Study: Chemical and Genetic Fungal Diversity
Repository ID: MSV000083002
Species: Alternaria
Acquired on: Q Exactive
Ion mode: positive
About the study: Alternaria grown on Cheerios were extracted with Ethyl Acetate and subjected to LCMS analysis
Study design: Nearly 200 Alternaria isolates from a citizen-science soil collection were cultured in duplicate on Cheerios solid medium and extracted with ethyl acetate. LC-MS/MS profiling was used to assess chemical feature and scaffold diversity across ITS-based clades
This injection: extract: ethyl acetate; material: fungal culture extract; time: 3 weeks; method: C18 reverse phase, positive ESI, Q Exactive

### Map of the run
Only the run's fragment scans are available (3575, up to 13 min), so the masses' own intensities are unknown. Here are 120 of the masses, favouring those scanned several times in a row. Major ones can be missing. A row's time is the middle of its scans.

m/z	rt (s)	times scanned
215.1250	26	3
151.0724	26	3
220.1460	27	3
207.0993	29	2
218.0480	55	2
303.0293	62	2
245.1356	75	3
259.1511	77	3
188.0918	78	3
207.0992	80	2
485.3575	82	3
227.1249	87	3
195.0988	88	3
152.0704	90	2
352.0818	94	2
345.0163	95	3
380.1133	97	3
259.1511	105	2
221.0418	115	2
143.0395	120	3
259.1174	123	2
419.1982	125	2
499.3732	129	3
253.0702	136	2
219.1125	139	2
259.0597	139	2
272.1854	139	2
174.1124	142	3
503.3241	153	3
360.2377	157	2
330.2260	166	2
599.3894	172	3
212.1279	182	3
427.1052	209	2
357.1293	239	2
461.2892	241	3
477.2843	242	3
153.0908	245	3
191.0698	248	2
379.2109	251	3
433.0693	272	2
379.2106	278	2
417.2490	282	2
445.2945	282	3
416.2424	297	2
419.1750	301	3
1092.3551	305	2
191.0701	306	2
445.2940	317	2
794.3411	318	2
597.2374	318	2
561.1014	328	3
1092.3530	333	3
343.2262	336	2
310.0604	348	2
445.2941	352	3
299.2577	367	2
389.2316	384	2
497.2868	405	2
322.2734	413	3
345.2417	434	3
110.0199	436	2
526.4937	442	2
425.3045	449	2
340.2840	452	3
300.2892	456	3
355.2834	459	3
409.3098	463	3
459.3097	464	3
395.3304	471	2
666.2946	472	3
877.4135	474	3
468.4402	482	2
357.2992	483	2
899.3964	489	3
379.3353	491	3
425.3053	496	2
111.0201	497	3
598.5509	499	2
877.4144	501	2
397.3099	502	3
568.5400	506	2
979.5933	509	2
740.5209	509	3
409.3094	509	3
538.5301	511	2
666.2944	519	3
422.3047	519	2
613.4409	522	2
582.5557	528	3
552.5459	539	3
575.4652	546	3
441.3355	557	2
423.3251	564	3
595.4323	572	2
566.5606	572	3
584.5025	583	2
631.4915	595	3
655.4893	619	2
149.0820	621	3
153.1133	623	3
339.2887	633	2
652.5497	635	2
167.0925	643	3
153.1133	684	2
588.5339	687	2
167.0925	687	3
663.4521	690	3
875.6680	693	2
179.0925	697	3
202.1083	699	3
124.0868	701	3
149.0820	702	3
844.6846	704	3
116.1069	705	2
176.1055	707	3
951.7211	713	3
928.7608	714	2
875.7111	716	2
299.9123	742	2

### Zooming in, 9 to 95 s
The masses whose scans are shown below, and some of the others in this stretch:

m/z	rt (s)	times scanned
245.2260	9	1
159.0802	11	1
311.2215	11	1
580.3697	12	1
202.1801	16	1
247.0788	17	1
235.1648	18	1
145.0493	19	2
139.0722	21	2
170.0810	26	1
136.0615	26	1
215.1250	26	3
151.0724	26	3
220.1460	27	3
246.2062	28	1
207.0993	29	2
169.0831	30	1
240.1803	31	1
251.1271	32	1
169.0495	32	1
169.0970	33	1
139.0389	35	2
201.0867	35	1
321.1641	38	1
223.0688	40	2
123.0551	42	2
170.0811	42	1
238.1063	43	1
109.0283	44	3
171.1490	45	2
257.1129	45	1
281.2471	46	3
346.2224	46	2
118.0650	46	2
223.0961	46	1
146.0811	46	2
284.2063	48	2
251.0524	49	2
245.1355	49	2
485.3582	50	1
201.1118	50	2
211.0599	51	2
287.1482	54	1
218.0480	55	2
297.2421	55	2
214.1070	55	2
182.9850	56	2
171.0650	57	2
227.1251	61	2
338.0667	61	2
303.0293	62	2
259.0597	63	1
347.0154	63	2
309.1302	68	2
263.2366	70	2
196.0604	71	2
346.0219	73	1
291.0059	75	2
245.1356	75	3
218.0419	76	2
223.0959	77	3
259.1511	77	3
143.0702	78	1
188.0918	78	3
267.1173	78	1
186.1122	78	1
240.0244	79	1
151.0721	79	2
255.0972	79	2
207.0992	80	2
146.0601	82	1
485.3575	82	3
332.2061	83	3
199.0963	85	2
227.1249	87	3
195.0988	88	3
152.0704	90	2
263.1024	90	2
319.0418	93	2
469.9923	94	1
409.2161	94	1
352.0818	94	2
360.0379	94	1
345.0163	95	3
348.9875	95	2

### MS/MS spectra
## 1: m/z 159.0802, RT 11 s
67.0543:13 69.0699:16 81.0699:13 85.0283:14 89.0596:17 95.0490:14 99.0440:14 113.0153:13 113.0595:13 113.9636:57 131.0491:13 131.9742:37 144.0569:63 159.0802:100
C11H11O+; most likely C11H10O as [M+H]+. No structure assigned.

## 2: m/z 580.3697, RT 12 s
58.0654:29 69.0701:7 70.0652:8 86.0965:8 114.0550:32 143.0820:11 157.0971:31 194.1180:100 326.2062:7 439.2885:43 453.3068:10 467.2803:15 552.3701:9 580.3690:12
[M+H]+ of C29H49N5O7; probably destruxin B2, CC(C)CC1OC(=O)CCNC(=O)C(C)N(C)C(=O)C(C(C)C)N(C)C(=O)C(C(C)C)NC(=O)C2CCCN2C1=O or a near isomer. (p = 0.90). Likely class: Peptidomimetics.
Peaks: 58.0654 C3H8N+; 69.0701 C5H9+; 70.0652 C4H8N+; 86.0965 C5H12N+; 114.0550 C5H8NO2+; 143.0820 C6H11N2O2+; 157.0971 C7H13N2O2+; 194.1180 C11H16NO2+; 326.2062 C16H28N3O4+; 453.3068 C23H41N4O5+; 580.3690 C29H50N5O7+ (precursor)
Possible structures for C29H49N5O7 [M+H]+ (probability): destruxin B2, CC(C)CC1OC(=O)CCNC(=O)C(C)N(C)C(=O)C(C(C)C)N(C)C(=O)C(C(C)C)NC(=O)C2CCCN2C1=O: 0.17; CCC(C)C1OC(=O)CCNC(=O)C(C)N(C)C(=O)C(C(C)C)N(C)C(=O)C(C(C)C)NC(=O)C2CCCN2C1=O (in silico): 0.05; 3-Valinedestruxin B, CCC(C)C1NC(=O)C2CCCN2C(=O)C(CC(C)C)OC(=O)CCNC(=O)C(C)N(C)C(=O)C(C(C)C)NC1=O: 0.04; none of these: 0.74

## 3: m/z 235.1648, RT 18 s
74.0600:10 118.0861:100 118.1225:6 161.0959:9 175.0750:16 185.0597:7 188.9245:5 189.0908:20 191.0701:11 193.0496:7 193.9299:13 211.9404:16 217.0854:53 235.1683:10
Ion formula probably C10H23N2O4+. The call may need more than this one scan.

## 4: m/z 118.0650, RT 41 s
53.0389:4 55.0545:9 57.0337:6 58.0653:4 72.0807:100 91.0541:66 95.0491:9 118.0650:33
Ion formula probably C8H8N+.

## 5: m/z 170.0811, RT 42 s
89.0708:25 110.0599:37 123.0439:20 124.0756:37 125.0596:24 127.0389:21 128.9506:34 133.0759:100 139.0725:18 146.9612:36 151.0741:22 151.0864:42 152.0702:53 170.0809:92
Ion formula C8H12NO3+; adduct and structure open. (p = 0.90).
Peaks: 110.0599 C6H8NO+ (loss of C2H4O2); 123.0439 C7H7O2+ (loss of CH5NO); 124.0756 C7H10NO+ (loss of CH2O2); 125.0596 C7H9O2+ (loss of CH3NO); 127.0389 C6H7O3+ (loss of C2H5N); 152.0702 C8H10NO2+ (loss of H2O); 170.0809 C8H12NO3+ (precursor)

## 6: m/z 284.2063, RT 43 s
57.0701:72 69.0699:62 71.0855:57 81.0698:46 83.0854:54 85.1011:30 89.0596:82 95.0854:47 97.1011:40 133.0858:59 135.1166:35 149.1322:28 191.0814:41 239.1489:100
C12H30NO6+; most likely C12H26O6 as [M+NH4]+. No structure assigned. (p = 0.81).
Peaks: 57.0701 C4H9+; 69.0699 C5H9+; 71.0855 C5H11+; 81.0698 C6H9+; 83.0854 C6H11+; 85.1011 C6H13+; 89.0596 C4H9O2+; 95.0854 C7H11+; 97.1011 C7H13+; 133.0858 C6H13O3+; 135.1166 C10H15+; 149.1322 C11H17+; 239.1489 C10H23O6+ (loss of C2H7N)

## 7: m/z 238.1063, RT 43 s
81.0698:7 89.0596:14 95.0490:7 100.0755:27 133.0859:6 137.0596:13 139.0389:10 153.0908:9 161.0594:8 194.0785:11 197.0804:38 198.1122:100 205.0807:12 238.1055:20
Ion formula probably C12H16NO4+. (p = 0.64).
Peaks: 81.0698 C6H9+; 89.0596 C4H9O2+; 95.0490 C6H7O+; 100.0755 C5H10NO+; 133.0859 C6H13O3+; 137.0596 C8H9O2+; 139.0389 C7H7O3+ (loss of C5H9NO); 153.0908 C9H13O2+ (loss of C3H3NO2); 161.0594 C10H9O2+ (loss of C2H7NO2); 197.0804 C10H13O4+ (loss of C2H3N); 238.1055 C12H16NO4+ (precursor)

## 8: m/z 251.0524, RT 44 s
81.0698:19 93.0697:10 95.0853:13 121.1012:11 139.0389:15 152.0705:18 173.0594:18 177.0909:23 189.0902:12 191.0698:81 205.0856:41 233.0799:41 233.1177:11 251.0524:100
Ion formula C10H12NaO6+; adduct and structure open. This scan alone may not settle the call.

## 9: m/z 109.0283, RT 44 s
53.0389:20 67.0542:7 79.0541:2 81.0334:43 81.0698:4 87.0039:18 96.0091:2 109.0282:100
[M+H-H2O]+ of C6H6O3; a weak lead is 5-Hydroxymethyl-2-furancarboxaldehyde, O=Cc1ccc(CO)o1 or something close to it. (p = 0.55).
Peaks: 53.0389 C4H5+ (loss of C2O2); 81.0334 C5H5O+ (loss of CO); 109.0282 C6H5O2+ (precursor)
Possible structures (probability): 5-Hydroxymethyl-2-furancarboxaldehyde, O=Cc1ccc(CO)o1 as [M+H-H2O]+: 0.27; 1,4-benzoquinone, O=C1C=CC(=O)C=C1 as [M+H]+: 0.04; none of these: 0.69

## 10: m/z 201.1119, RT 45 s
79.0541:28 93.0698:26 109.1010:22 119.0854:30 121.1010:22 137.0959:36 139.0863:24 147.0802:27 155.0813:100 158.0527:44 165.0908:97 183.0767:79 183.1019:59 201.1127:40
C10H17O4+; most likely C10H16O4 as [M+H]+. No structure assigned. (p = 0.87).
Peaks: 79.0541 C6H7+; 93.0698 C7H9+; 109.1010 C8H13+ (loss of C2H4O4); 119.0854 C9H11+; 121.1010 C9H13+ (loss of CH4O4); 137.0959 C9H13O+ (loss of CH2O2 + H2O); 147.0802 C10H11O+ (loss of 3 H2O); 165.0908 C10H13O2+ (loss of 2 H2O); 183.1019 C10H15O3+ (loss of H2O); 201.1127 C10H17O4+ (precursor)

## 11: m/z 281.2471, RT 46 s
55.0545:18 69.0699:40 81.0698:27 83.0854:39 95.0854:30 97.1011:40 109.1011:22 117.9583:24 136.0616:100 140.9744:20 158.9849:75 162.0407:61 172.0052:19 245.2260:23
Ion formula C18H33O2+; adduct and structure open. (p = 1.00).
Peaks: 55.0545 C4H7+; 69.0699 C5H9+; 81.0698 C6H9+; 83.0854 C6H11+; 95.0854 C7H11+; 97.1011 C7H13+; 109.1011 C8H13+; 245.2260 C18H29+ (loss of 2 H2O)

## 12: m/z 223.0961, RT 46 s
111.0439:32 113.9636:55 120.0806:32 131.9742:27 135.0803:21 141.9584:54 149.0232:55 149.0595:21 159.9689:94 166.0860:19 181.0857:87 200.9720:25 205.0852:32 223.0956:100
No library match. Formula: undetermined. Mass differences fit H2O to 205.0852, C2H2O to 181.0857. Small ions: 135.0803 C9H11O+, 120.0806 C8H10N+, 111.0439 C6H7O2+. Possible markers: 120.0806 (phenylalanine immonium).

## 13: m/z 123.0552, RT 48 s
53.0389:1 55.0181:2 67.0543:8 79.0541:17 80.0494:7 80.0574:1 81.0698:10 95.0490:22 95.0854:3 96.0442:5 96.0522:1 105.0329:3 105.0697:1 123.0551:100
Ion formula C6H7N2O+; adduct and structure open.

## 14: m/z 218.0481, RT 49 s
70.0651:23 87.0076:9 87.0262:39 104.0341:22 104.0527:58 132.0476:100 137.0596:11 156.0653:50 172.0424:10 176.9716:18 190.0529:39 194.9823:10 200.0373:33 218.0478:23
Ion formula probably C8H12NO4S+. (p = 0.78).
Peaks: 70.0651 C4H8N+; 87.0076 C3H3O3+; 87.0262 C4H7S+; 104.0341 C3H6NO3+; 104.0527 C4H10NS+; 132.0476 C5H10NOS+ (loss of C3H2O3); 137.0596 C8H9O2+ (loss of H3NO2S); 156.0653 C7H10NO3+ (loss of CH2OS); 172.0424 C7H10NO2S+ (loss of CH2O2); 190.0529 C7H12NO3S+ (loss of CO); 200.0373 C8H10NO3S+ (loss of H2O); 218.0478 C8H12NO4S+ (precursor)

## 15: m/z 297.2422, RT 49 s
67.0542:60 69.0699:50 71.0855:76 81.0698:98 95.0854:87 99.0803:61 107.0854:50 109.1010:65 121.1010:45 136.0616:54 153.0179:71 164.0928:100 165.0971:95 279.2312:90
Ion formula C18H33O3+; adduct and structure open. (p = 1.00).
Peaks: 67.0542 C5H7+; 69.0699 C5H9+; 71.0855 C5H11+; 81.0698 C6H9+; 95.0854 C7H11+; 99.0803 C6H11O+; 107.0854 C8H11+; 109.1010 C8H13+; 121.1010 C9H13+; 279.2312 C18H31O2+ (loss of H2O)

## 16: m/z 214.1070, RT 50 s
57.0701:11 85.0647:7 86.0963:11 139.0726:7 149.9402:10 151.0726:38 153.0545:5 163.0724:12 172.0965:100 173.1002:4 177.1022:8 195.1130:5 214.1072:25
C10H16NO4+; most likely C10H15NO4 as [M+H]+. No structure assigned. (p = 0.85).
Peaks: 57.0701 C4H9+; 85.0647 C5H9O+; 86.0963 C5H12N+; 153.0545 C8H9O3+ (loss of C2H7NO); 172.0965 C8H14NO3+ (loss of C2H2O); 214.1072 C10H16NO4+ (precursor)

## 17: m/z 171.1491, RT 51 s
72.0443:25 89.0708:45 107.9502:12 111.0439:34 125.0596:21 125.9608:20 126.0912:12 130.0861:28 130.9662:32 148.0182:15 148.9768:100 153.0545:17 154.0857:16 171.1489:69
Ion formula probably C9H19N2O+. This scan alone may not settle the call. Some main peaks are unassigned, so the spectrum may be mixed.

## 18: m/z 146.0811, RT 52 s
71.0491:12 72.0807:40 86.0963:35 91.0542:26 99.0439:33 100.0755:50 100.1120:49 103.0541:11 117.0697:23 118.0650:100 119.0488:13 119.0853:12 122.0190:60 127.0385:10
C6H12NO3+; most likely C6H11NO3 as [M+H]+. No structure assigned.

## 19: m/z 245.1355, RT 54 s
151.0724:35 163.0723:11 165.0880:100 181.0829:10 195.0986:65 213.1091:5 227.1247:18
C8H17N6O3+; most likely C8H16N6O3 as [M+H]+. No structure assigned. (p = 0.70).
Peaks: 163.0723 C6H7N6+; 165.0880 C6H9N6+; 181.0829 C6H9N6O+; 195.0986 C7H11N6O+; 213.1091 C7H13N6O2+ (loss of CH4O); 227.1247 C8H15N6O2+ (loss of H2O)

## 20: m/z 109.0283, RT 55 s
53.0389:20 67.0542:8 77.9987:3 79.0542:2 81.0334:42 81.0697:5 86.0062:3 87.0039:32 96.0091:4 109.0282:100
Tentatively 5-Hydroxymethyl-2-furancarboxaldehyde, O=Cc1ccc(CO)o1 (C6H6O3, [M+H-H2O]+). (p = 0.55).
Peaks: 53.0389 C4H5+ (loss of C2O2); 81.0334 C5H5O+ (loss of CO); 109.0282 C6H5O2+ (precursor)
Possible structures (probability): 5-Hydroxymethyl-2-furancarboxaldehyde, O=Cc1ccc(CO)o1 as [M+H-H2O]+: 0.55; 1,4-benzoquinone, O=C1C=CC(=O)C=C1 as [M+H]+: 0.04; none of these: 0.41

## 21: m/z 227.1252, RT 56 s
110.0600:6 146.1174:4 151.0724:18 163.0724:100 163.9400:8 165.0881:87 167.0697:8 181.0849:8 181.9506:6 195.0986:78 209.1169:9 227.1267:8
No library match. Tentative formulas, best first: C10H20NaO4+ 0.09. Mass differences fit CH4O to 195.0986.

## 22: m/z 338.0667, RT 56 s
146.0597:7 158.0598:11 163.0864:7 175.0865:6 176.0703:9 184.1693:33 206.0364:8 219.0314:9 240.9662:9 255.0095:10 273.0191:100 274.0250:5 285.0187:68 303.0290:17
C12H18Cl2N3O4+; most likely C12H14Cl2N2O4 as [M+NH4]+. No structure assigned. (p = 0.86). Likely class: Benzene and substituted derivatives.
Peaks: 146.0597 C9H8NO+; 158.0598 C10H8NO+; 163.0864 C9H11N2O+; 175.0865 C10H11N2O+; 176.0703 C10H10NO2+; 206.0364 C11H9ClNO+; 219.0314 C11H8ClN2O+; 273.0191 C11H11Cl2N2O2+; 285.0187 C12H11Cl2N2O2+ (loss of 2 H2O + NH3); 303.0290 C12H13Cl2N2O3+ (loss of H2O + NH3)
Possible structures for C12H14Cl2N2O4 [M+NH4]+ (probability): NC(=O)c1ccc(C(O)C(CO)NC(=O)C(Cl)Cl)cc1: 0.18; O=CNc1ccc(C(O)C(CO)NC(=O)C(Cl)Cl)cc1 (in silico): 0.12; none of these: 0.70

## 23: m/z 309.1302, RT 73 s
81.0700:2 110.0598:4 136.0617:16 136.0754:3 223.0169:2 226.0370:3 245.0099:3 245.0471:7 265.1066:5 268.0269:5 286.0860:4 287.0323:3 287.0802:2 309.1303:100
Ion formula probably C14H22NaO6+. This scan alone may not settle the call.

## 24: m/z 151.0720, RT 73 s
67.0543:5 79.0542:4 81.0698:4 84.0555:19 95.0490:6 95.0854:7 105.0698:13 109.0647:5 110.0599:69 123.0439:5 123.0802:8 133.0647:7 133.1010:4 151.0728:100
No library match. Formula: undetermined. Small ions: 110.0599 C6H8NO+, 109.0647 C7H9O+, 95.0854 C7H11+, 95.0490 C6H7O+, 84.0555 C3H6N3+, 81.0698 C6H9+, 79.0542 C6H7+, 67.0543 C5H7+.

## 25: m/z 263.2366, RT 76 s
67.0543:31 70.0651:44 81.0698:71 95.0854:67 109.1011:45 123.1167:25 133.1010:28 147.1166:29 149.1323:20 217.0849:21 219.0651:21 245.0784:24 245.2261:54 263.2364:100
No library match. Formula: undetermined. Mass differences fit H2O to 245.2261. Small ions: 149.1323 C11H17+, 147.1166 C11H15+, 133.1010 C10H13+, 123.1167 C9H15+, 109.1011 C8H13+, 95.0854 C7H11+, 81.0698 C6H9+, 67.0543 C5H7+.

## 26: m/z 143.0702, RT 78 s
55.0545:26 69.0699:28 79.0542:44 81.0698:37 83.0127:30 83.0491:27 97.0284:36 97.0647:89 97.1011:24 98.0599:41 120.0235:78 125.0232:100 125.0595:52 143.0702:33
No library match. Formula: undetermined. Mass differences fit H2O to 125.0595, CH2O2 to 97.0647, C2H6O to 97.0284, CH2O2 + H2O to 79.0542. Small ions: 125.0595 C7H9O2+, 98.0599 C5H8NO+, 97.0647 C6H9O+, 97.0284 C5H5O2+, 83.0491 C5H7O+, 83.0127 C4H3O2+, 81.0698 C6H9+, 79.0542 C6H7+, 69.0699 C5H9+, 55.0545 C4H7+.

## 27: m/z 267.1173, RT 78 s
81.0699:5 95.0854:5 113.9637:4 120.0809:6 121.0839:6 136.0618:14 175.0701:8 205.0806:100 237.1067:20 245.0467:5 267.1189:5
C8H16N6NaO3+; most likely C8H16N6O3 as [M+Na]+. No structure assigned. This scan alone may not settle the call. (p = 0.73).
Peaks: 136.0618 C5H6N5+; 205.0806 C6H10N6NaO+ (loss of C2H6O2); 237.1067 C7H14N6NaO2+ (loss of CH2O); 267.1189 C8H16N6NaO3+ (precursor)
Possible structures for C8H16N6O3 [M+Na]+ (probability): COCN(COC)c1nc(N)nc(NCO)n1: 0.34; COCNc1nc(NCO)nc(NCOC)n1: 0.07; COCNc1nc(N)nc(N(CO)COC)n1: 0.04; none of these: 0.55

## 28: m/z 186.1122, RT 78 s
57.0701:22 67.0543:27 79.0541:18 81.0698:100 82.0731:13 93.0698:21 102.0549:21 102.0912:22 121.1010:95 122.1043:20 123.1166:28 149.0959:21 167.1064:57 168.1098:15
Ion formula C9H16NO3+; adduct and structure open. This scan alone may not settle the call.

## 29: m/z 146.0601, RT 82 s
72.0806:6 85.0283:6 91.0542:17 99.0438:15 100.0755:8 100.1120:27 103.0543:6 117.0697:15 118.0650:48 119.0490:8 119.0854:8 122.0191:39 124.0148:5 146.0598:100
Ion formula probably C9H8NO+.

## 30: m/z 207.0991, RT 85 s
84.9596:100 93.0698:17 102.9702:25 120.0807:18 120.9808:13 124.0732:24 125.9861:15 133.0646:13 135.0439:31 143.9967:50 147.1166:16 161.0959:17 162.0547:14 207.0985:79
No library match. Formula: undetermined. Small ions: 93.0698 C7H9+.

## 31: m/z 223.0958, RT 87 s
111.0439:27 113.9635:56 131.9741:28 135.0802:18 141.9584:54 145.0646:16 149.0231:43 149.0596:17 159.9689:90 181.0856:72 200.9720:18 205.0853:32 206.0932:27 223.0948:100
C12H15O4+; most likely C12H14O4 as [M+H]+. No structure assigned. (p = 0.97).
Peaks: 111.0439 C6H7O2+; 135.0802 C9H11O+ (loss of C3H4O3); 145.0646 C10H9O+ (loss of C2H6O3); 149.0231 C8H5O3+ (loss of C4H10O); 149.0596 C9H9O2+ (loss of C3H6O2); 181.0856 C10H13O3+ (loss of C2H2O); 205.0853 C12H13O3+ (loss of H2O); 206.0932 C12H14O3+•; 223.0948 C12H15O4+ (precursor)

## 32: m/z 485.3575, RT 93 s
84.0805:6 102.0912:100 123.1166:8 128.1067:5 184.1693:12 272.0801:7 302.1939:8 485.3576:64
Likely CC1(C)CC(OC(=O)CCC(=O)OC2CC(C)(C)N(CCO)C(C)(C)C2)CC(C)(C)N1CCO (C26H48N2O6, [M+H]+). (p = 0.72).
Peaks: 84.0805 C5H10N+ tetrahydropyridinium (piperidine type); 102.0912 C5H12NO+; 123.1166 C9H15+; 128.1067 C7H14NO+; 184.1693 C11H22NO+; 485.3576 C26H49N2O6+ (precursor)
Possible structures for C26H48N2O6 [M+H]+ (probability): CC1(C)CC(OC(=O)CCC(=O)OC2CC(C)(C)N(CCO)C(C)(C)C2)CC(C)(C)N1CCO: 0.72; CCON1C(C)(C)CC(OC(=O)CCC(=O)OC2CC(C)(C)N(OCC)C(C)(C)C2)CC1(C)C: 0.04; none of these: 0.24

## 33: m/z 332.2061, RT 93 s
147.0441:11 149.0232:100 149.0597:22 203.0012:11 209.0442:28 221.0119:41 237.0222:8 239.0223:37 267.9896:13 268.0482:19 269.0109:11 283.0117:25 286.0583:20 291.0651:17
Ion formula probably C16H30NO6+. This scan alone may not settle the call. Some main peaks are unassigned, so the spectrum may be mixed.

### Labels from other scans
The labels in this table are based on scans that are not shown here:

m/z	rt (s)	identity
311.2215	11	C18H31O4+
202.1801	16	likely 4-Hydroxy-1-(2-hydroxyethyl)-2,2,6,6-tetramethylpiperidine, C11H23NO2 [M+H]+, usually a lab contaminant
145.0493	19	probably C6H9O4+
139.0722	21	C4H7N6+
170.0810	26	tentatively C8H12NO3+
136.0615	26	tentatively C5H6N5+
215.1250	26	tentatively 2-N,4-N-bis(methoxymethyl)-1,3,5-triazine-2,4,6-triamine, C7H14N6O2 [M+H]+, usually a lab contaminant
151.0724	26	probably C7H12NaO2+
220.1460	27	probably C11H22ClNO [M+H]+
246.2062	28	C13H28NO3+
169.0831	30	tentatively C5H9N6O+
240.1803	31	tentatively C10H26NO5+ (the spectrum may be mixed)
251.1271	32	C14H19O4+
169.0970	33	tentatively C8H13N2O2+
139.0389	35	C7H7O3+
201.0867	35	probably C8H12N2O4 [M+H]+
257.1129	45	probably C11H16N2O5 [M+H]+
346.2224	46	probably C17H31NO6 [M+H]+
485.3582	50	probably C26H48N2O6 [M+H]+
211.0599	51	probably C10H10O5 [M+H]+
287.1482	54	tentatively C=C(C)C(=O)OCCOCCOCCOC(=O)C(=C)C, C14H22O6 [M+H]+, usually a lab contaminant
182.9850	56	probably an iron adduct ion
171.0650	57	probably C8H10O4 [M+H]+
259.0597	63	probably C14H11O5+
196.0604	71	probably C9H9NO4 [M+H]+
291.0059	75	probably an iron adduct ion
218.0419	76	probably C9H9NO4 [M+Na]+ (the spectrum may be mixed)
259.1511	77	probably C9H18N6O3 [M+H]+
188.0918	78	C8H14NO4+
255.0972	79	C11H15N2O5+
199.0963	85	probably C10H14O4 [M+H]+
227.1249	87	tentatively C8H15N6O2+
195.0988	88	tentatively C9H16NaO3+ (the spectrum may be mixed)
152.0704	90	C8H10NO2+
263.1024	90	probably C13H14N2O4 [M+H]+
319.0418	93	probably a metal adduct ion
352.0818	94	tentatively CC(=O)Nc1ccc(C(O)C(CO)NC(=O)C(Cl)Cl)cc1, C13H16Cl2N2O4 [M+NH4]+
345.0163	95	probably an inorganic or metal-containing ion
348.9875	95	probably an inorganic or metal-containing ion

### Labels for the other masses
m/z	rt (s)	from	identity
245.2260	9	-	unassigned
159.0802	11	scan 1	probably C11H10O [M+H]+
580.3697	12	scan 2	likely destruxin B2 or an isomer, C29H49N5O7 [M+H]+
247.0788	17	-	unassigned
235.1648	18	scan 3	tentatively C10H23N2O4+
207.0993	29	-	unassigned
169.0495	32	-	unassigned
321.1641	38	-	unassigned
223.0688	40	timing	probably [M+Na]+ of the molecule that gives 201.0867 (C8H12N2O4)
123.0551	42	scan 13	probably C6H7N2O+
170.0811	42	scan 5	C8H12NO3+
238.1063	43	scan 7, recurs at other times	tentatively C12H16NO4+ (perhaps background, or a peak's tail)
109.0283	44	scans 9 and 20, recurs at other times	tentatively 5-Hydroxymethyl-2-furancarboxaldehyde or an isomer, C6H6O3 [M+H-H2O]+ (perhaps background, or a peak's tail)
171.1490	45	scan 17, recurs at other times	tentatively C9H19N2O+ (the spectrum may be mixed) (perhaps background, or a peak's tail)
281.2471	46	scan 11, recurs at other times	C18H33O2+ (perhaps background, or a peak's tail)
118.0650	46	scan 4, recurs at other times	tentatively C8H8N+ (perhaps background, or a peak's tail)
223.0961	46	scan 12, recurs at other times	unassigned (perhaps background, or a peak's tail)
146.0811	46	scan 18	probably C6H11NO3 [M+H]+
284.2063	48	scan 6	probably C12H26O6 [M+NH4]+
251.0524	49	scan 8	probably C10H12NaO6+
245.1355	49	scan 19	probably C8H16N6O3 [M+H]+
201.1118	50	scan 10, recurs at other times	probably C10H16O4 [M+H]+ (perhaps background, or a peak's tail)
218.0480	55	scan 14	tentatively C8H12NO4S+
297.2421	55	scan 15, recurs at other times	C18H33O3+ (perhaps background, or a peak's tail)
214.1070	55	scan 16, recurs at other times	probably C10H15NO4 [M+H]+ (perhaps background, or a peak's tail)
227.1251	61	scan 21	unassigned
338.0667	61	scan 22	probably C12H14Cl2N2O4 [M+NH4]+
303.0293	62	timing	probably [M+H-H2O]+ of the molecule that gives 338.0667 (C12H14Cl2N2O4)
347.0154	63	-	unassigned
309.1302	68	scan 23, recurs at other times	tentatively C14H22NaO6+ (perhaps background, or a peak's tail)
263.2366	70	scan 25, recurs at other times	unassigned (perhaps background, or a peak's tail)
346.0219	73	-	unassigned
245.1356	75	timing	probably [M+H]+ of the molecule that gives 267.1173 (C8H16N6O3)
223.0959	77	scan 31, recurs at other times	probably C12H14O4 [M+H]+ (perhaps background, or a peak's tail)
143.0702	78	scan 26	unassigned
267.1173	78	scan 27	probably C8H16N6O3 [M+Na]+
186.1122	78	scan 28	probably C9H16NO3+
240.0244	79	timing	probably [M+2Na-H]+ of the molecule that gives 218.0419 (C9H9NO4)
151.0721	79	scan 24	unassigned
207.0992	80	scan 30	unassigned
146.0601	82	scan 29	tentatively C9H8NO+
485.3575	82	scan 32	likely CC1(C)CC(OC(=O)CCC(=O)OC2CC(C)(C)N(CCO)C(C)(C)C2)CC(C)(C)N1CCO, C26H48N2O6 [M+H]+, usually a lab contaminant
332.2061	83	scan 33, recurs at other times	tentatively C16H30NO6+ (the spectrum may be mixed) (perhaps background, or a peak's tail)
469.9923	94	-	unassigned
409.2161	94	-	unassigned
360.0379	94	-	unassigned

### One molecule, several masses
- At 35 s, 2 masses probably come from one molecule, C8H12N2O4: 201.0867 [M+H]+ and 223.0688 [M+Na]+.
- At 61 s, 2 masses probably come from one molecule, C12H14Cl2N2O4: 338.0667 [M+NH4]+ and 303.0293 [M+H-H2O]+.
- At 76 s, 2 masses probably come from one molecule, C9H9NO4: 218.0419 [M+Na]+ and 240.0244 [M+2Na-H]+.
- At 78 s, 2 masses probably come from one molecule, C8H16N6O3: 267.1173 [M+Na]+ and 245.1356 [M+H]+.